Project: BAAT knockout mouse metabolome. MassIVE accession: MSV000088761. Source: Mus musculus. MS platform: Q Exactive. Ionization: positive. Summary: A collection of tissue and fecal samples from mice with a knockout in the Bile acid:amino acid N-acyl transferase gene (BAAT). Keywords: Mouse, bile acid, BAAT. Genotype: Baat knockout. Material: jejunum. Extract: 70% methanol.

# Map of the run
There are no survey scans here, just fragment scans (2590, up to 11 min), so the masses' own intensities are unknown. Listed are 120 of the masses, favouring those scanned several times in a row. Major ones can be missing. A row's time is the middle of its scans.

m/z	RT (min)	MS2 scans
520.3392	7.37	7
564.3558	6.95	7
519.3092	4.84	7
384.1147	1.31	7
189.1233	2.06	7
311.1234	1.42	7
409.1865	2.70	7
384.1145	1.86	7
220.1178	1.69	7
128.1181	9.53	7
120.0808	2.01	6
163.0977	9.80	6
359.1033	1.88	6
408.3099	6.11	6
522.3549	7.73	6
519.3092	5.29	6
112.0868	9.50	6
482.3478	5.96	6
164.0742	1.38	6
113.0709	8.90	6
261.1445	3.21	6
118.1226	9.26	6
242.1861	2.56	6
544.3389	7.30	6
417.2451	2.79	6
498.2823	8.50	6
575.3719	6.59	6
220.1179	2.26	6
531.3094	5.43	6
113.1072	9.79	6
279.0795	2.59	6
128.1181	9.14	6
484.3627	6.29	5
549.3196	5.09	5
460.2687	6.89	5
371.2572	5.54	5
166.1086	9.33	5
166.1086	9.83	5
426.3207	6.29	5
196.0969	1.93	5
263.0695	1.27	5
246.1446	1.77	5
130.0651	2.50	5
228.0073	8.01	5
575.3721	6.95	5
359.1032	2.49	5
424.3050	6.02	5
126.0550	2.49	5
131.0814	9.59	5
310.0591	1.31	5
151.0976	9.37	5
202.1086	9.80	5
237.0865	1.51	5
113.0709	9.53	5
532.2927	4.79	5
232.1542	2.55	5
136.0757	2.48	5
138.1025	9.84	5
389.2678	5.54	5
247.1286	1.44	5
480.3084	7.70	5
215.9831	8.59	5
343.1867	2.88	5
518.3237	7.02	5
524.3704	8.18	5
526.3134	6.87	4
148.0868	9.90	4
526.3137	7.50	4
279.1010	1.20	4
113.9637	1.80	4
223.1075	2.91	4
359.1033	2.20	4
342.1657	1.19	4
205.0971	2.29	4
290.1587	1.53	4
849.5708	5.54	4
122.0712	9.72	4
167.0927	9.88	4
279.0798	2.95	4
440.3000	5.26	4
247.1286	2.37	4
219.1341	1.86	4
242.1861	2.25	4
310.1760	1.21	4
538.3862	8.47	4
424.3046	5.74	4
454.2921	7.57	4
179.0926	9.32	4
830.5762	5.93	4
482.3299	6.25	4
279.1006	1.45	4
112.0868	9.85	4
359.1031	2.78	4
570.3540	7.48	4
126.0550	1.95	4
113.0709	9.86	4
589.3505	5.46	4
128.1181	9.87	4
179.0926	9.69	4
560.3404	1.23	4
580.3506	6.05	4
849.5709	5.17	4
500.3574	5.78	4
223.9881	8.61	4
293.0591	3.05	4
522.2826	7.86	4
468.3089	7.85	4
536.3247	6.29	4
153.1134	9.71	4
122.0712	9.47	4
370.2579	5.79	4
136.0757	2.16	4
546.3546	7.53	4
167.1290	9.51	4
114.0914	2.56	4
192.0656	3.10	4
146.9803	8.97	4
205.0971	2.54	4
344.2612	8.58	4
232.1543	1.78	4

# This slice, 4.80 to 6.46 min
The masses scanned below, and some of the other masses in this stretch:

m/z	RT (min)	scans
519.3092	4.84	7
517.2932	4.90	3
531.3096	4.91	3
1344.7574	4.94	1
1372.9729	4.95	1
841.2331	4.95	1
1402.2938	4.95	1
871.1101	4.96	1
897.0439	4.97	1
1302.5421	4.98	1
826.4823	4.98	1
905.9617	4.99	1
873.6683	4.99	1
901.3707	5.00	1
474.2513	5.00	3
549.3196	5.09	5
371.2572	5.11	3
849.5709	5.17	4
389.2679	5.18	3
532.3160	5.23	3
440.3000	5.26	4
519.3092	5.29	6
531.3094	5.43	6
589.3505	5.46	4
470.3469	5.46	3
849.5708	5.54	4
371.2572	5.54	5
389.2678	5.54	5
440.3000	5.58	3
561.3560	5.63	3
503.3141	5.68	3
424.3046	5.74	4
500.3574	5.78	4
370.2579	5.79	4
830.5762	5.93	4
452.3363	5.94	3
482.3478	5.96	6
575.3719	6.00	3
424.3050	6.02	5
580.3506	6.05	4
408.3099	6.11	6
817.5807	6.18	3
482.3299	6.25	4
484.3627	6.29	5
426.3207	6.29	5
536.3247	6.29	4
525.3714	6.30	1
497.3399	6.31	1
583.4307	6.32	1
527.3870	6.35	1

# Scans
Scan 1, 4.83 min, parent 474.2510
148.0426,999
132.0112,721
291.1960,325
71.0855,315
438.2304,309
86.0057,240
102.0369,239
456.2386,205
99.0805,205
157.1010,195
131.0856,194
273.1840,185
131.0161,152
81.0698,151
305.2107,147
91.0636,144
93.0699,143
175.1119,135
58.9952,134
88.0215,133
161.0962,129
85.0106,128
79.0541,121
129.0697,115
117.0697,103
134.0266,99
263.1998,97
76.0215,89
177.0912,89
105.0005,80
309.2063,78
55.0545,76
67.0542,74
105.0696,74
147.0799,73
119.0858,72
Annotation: Losses from the precursor: 2 H2O to 438.2304. Peaks explained: 148.0426 C5H10NO2S+, 132.0112 C4H6NO2S+. Likely formula C23H39NO7S ([M+H]+, ion C23H40NO7S+).

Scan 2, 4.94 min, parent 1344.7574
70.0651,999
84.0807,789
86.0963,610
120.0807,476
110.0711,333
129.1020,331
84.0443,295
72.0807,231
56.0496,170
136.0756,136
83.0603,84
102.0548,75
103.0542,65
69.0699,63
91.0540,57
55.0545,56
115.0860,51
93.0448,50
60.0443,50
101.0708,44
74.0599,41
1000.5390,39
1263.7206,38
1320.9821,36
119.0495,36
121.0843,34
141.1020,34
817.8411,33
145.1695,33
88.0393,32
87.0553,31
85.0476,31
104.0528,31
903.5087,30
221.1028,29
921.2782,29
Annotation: Fragments with one fitting formula: 120.0807 C8H10N+, 110.0711 C5H8N3+, 86.0963 C5H12N+, 84.0807 C5H10N+, 70.0651 C4H8N+. No confident formula. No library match.

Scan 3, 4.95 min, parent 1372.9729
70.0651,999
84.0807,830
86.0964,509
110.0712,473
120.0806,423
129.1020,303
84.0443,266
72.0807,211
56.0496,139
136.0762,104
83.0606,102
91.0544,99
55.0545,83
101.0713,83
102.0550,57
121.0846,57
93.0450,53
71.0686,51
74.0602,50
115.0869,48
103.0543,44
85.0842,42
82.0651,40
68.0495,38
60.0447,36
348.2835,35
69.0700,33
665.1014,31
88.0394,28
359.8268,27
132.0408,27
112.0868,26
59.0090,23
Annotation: Fragments with one fitting formula: 120.0806 C8H10N+, 110.0712 C5H8N3+, 86.0964 C5H12N+, 84.0807 C5H10N+, 70.0651 C4H8N+. No confident formula. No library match.

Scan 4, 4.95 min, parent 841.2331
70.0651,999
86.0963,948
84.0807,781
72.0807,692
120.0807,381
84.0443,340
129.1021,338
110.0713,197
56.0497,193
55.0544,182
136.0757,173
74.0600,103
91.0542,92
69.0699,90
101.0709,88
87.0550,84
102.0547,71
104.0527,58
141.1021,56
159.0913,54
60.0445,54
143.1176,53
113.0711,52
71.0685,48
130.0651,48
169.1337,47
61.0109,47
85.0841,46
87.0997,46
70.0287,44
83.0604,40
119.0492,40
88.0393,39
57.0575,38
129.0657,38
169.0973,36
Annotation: Fragments with one fitting formula: 120.0807 C8H10N+, 86.0963 C5H12N+, 84.0807 C5H10N+, 72.0807 C4H10N+, 70.0651 C4H8N+. No confident formula. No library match.

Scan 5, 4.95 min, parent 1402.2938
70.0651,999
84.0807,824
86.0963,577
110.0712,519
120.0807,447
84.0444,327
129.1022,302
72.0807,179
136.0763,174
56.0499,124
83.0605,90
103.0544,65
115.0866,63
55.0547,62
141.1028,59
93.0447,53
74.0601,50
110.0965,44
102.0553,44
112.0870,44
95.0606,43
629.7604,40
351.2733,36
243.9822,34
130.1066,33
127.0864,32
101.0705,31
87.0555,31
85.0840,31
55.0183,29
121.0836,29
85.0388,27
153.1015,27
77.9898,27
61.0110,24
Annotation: Fragments with one fitting formula: 120.0807 C8H10N+, 110.0712 C5H8N3+, 86.0963 C5H12N+, 84.0807 C5H10N+, 70.0651 C4H8N+. No confident formula. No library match.

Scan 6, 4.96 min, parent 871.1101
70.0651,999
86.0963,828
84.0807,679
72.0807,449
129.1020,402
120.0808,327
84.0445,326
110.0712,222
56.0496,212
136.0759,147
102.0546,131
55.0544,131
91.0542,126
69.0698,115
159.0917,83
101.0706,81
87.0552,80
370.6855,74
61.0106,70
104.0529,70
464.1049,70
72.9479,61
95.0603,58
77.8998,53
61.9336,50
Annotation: Fragments with one fitting formula: 129.1020 C6H13N2O+, 86.0963 C5H12N+, 84.0807 C5H10N+, 72.0807 C4H10N+, 70.0651 C4H8N+. No confident formula. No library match.

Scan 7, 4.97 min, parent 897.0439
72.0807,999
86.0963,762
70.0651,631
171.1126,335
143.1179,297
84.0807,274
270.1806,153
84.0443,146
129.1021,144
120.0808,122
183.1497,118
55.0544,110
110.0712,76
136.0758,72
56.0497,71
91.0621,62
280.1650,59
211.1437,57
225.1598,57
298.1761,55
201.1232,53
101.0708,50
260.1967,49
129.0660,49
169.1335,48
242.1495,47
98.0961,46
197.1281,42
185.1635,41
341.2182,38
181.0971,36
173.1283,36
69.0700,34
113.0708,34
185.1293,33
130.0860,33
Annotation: Fragments with one fitting formula: 171.1126 C8H15N2O2+, 143.1179 C7H15N2O+, 86.0963 C5H12N+, 72.0807 C4H10N+, 70.0651 C4H8N+. No confident formula. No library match.

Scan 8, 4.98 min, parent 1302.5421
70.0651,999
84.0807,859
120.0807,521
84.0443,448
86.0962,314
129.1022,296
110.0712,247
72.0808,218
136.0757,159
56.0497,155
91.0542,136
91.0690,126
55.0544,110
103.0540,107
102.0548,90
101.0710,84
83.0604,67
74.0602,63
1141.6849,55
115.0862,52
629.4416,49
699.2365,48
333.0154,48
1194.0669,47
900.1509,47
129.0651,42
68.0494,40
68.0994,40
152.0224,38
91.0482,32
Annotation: Fragments with one fitting formula: 120.0807 C8H10N+, 86.0962 C5H12N+, 84.0807 C5H10N+, 84.0443 C4H6NO+, 70.0651 C4H8N+. No confident formula. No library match.

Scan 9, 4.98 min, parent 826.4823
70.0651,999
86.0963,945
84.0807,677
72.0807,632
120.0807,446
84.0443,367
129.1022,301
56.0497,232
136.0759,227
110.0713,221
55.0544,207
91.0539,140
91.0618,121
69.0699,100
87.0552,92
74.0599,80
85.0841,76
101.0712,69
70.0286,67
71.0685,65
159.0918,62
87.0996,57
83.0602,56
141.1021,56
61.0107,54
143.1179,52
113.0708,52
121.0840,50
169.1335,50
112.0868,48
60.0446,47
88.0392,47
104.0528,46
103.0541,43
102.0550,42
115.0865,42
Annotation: Fragments with one fitting formula: 120.0807 C8H10N+, 86.0963 C5H12N+, 84.0807 C5H10N+, 72.0807 C4H10N+, 70.0651 C4H8N+. No confident formula. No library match.

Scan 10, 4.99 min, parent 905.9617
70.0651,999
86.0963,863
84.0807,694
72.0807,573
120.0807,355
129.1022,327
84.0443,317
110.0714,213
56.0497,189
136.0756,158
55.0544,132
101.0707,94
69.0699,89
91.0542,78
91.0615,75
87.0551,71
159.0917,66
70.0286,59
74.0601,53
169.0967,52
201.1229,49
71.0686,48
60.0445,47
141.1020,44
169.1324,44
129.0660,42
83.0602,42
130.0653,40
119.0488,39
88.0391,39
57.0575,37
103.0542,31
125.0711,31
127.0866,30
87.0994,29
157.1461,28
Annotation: Fragments with one fitting formula: 120.0807 C8H10N+, 86.0963 C5H12N+, 84.0807 C5H10N+, 72.0807 C4H10N+, 70.0651 C4H8N+. No confident formula. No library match.

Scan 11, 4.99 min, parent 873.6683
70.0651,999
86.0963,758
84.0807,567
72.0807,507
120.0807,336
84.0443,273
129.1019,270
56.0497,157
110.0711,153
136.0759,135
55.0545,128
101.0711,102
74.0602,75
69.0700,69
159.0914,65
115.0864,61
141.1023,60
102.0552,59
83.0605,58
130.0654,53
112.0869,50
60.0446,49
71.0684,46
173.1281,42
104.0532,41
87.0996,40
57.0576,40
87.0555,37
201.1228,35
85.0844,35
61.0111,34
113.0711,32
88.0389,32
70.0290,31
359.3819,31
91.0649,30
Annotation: Fragments with one fitting formula: 120.0807 C8H10N+, 86.0963 C5H12N+, 84.0807 C5H10N+, 72.0807 C4H10N+, 70.0651 C4H8N+. No confident formula. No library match.

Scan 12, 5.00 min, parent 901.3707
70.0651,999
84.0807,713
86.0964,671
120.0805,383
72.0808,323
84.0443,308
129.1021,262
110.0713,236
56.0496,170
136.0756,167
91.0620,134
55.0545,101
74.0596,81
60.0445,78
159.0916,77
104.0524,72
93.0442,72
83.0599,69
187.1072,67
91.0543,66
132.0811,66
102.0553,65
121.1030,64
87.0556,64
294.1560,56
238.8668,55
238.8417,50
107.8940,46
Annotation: Fragments with one fitting formula: 120.0805 C8H10N+, 86.0964 C5H12N+, 84.0807 C5H10N+, 72.0808 C4H10N+, 70.0651 C4H8N+. No confident formula. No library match.

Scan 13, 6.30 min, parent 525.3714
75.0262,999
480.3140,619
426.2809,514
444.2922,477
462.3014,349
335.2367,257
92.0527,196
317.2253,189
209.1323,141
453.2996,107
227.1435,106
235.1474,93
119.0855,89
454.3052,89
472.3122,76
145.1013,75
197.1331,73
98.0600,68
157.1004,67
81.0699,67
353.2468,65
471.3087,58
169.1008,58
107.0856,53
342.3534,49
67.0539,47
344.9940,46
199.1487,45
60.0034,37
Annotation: Losses from the precursor: C2H7N to 480.3140. Fragments with one fitting formula: 157.1004 C12H13+, 145.1013 C11H13+, 119.0855 C9H11+, 98.0600 C5H8NO+, 81.0699 C6H9+. Candidate ion formulas, none certain: C29H53N2O4S+, score 0.55. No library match.

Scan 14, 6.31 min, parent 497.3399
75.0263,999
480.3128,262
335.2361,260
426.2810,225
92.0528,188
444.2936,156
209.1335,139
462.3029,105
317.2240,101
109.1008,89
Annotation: Losses from the precursor: NH3 to 480.3128, H2O + NH3 to 462.3029. Fragment formulas: 480.3128 C27H46NO4S+, 426.2810 C27H40NOS+, 92.0528 C3H10NS+, 75.0263 C3H7S+. Likely CSCCNC(=O)CCC(C)C1CCC2C3C(=O)CC4CC(O)CCC4(C)C3CC(O)C12C (C27H45NO4S, [M+NH4]+). Likely class: Steroids and steroid derivatives.
Possible structures for C27H45NO4S [M+NH4]+ (probability):
- 73% CSCCNC(=O)CCC(C)C1CCC2C3C(=O)CC4CC(O)CCC4(C)C3CC(O)C12C
- 27% something else

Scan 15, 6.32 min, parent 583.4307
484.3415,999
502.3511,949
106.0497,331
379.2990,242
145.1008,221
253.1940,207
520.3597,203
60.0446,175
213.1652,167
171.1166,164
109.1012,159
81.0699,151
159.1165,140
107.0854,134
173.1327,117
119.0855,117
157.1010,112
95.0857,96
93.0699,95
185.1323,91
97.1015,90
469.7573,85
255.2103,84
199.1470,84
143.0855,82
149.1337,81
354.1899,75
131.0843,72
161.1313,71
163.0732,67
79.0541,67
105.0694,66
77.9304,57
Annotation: Fragments with one fitting formula: 171.1166 C13H15+, 145.1008 C11H13+, 109.1012 C8H13+, 106.0497 C3H8NO3+, 60.0446 C2H6NO+. Candidate ion formulas, none certain: C32H59N2O7+, score 0.49. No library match.

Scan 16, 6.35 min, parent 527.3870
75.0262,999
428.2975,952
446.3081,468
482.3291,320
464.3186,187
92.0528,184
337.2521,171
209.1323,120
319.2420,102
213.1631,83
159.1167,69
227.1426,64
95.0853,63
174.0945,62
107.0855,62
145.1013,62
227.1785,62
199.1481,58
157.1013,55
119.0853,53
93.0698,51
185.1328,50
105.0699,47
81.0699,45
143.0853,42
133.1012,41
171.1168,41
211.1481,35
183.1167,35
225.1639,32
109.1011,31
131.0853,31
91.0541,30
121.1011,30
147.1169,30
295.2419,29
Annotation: Losses from the precursor: C2H7N to 482.3291. Assigned product ions: 446.3081 C27H44NO2S+, 428.2975 C27H42NOS+, 75.0262 C3H7S+. Likely formula C29H51NO4S ([M+NH4]+, ion C29H55N2O4S+).

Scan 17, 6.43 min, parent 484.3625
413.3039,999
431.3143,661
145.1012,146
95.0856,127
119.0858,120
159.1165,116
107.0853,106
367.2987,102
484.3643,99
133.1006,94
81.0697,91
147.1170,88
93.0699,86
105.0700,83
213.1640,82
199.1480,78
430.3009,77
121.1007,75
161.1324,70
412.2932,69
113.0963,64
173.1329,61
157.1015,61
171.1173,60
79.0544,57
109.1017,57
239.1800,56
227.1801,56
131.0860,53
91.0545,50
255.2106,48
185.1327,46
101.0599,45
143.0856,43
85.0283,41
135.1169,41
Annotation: Fragment formulas: 431.3143 C27H43O4+, 413.3039 C27H41O3+, 145.1012 C11H13+. Likely formula C27H46O6 ([M+NH4]+, ion C27H50NO6+). Likely class: Steroids and steroid derivatives.
Possible structures for C27H46O6 [M+NH4]+ (probability):
- 16% CC(CCC(O)C(C)C(=O)O)C1CCC2C3C(O)CC4CC(O)CCC4(C)C3CC(O)C12C
- 15% CC(CCCC(CO)C(=O)O)C1CCC2C3C(O)CC4CC(O)CCC4(C)C3CC(O)C12C
- 9% CC(CC(O)CC(C)C1CCC2C3C(O)CC4CC(O)CCC4(C)C3CC(O)C12C)C(=O)O
- 4% CC(CCCC(C)C1CCC2C3C(O)C(O)C4CC(O)CCC4(C)C3CC(O)C12C)C(=O)O
- 3% CC(CCC(O)C(C)C1CCC2C3C(O)CC4CC(O)CCC4(C)C3CC(O)C12C)C(=O)O
- 53% something else

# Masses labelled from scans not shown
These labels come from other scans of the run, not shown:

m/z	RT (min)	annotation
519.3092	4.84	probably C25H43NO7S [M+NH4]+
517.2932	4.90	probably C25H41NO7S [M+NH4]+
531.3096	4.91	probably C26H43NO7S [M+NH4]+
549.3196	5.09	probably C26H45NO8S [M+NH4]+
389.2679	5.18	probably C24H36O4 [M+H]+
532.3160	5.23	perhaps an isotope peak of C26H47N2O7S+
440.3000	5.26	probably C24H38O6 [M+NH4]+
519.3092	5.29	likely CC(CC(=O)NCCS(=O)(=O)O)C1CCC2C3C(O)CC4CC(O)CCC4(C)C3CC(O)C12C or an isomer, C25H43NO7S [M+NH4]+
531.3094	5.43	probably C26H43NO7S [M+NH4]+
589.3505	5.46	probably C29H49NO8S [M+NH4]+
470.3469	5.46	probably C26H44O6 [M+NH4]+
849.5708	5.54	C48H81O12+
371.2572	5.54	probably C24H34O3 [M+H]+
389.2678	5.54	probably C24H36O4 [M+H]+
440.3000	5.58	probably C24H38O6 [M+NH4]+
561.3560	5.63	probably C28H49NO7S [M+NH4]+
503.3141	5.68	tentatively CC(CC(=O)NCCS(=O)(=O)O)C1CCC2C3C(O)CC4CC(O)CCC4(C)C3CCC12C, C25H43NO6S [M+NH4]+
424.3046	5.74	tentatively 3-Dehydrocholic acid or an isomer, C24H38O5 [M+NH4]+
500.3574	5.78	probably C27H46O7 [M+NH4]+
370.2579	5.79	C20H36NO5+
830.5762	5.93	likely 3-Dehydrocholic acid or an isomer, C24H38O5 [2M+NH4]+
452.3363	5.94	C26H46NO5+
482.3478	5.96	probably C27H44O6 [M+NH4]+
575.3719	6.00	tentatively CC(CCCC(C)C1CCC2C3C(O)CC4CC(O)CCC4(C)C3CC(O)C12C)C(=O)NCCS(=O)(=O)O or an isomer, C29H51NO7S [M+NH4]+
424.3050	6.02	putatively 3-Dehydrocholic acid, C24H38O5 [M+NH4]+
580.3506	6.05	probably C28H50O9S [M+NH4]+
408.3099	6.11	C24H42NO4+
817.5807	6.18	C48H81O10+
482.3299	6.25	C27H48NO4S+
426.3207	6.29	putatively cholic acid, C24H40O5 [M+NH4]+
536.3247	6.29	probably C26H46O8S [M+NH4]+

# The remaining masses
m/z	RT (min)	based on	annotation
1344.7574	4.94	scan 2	unknown
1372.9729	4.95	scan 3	unknown
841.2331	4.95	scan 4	unknown
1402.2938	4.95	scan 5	unknown
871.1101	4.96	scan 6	unknown
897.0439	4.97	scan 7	unknown
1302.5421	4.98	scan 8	unknown
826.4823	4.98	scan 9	unknown
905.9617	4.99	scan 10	unknown
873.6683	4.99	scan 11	unknown
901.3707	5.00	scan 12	unknown
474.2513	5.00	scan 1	probably C23H39NO7S [M+H]+
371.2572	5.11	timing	probably [M+H-H2O]+ of the molecule that gives 389.2679 (C24H36O4)
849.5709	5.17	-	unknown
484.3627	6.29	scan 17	probably C27H46O6 [M+NH4]+
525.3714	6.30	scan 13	unknown
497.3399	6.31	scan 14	likely CSCCNC(=O)CCC(C)C1CCC2C3C(=O)CC4CC(O)CCC4(C)C3CC(O)C12C, C27H45NO4S [M+NH4]+
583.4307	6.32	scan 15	unknown
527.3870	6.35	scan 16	probably C29H51NO4S [M+NH4]+

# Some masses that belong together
- At 5.18 min, 2 masses probably come from one molecule, C24H36O4: 389.2679 [M+H]+ and 371.2572 [M+H-H2O]+.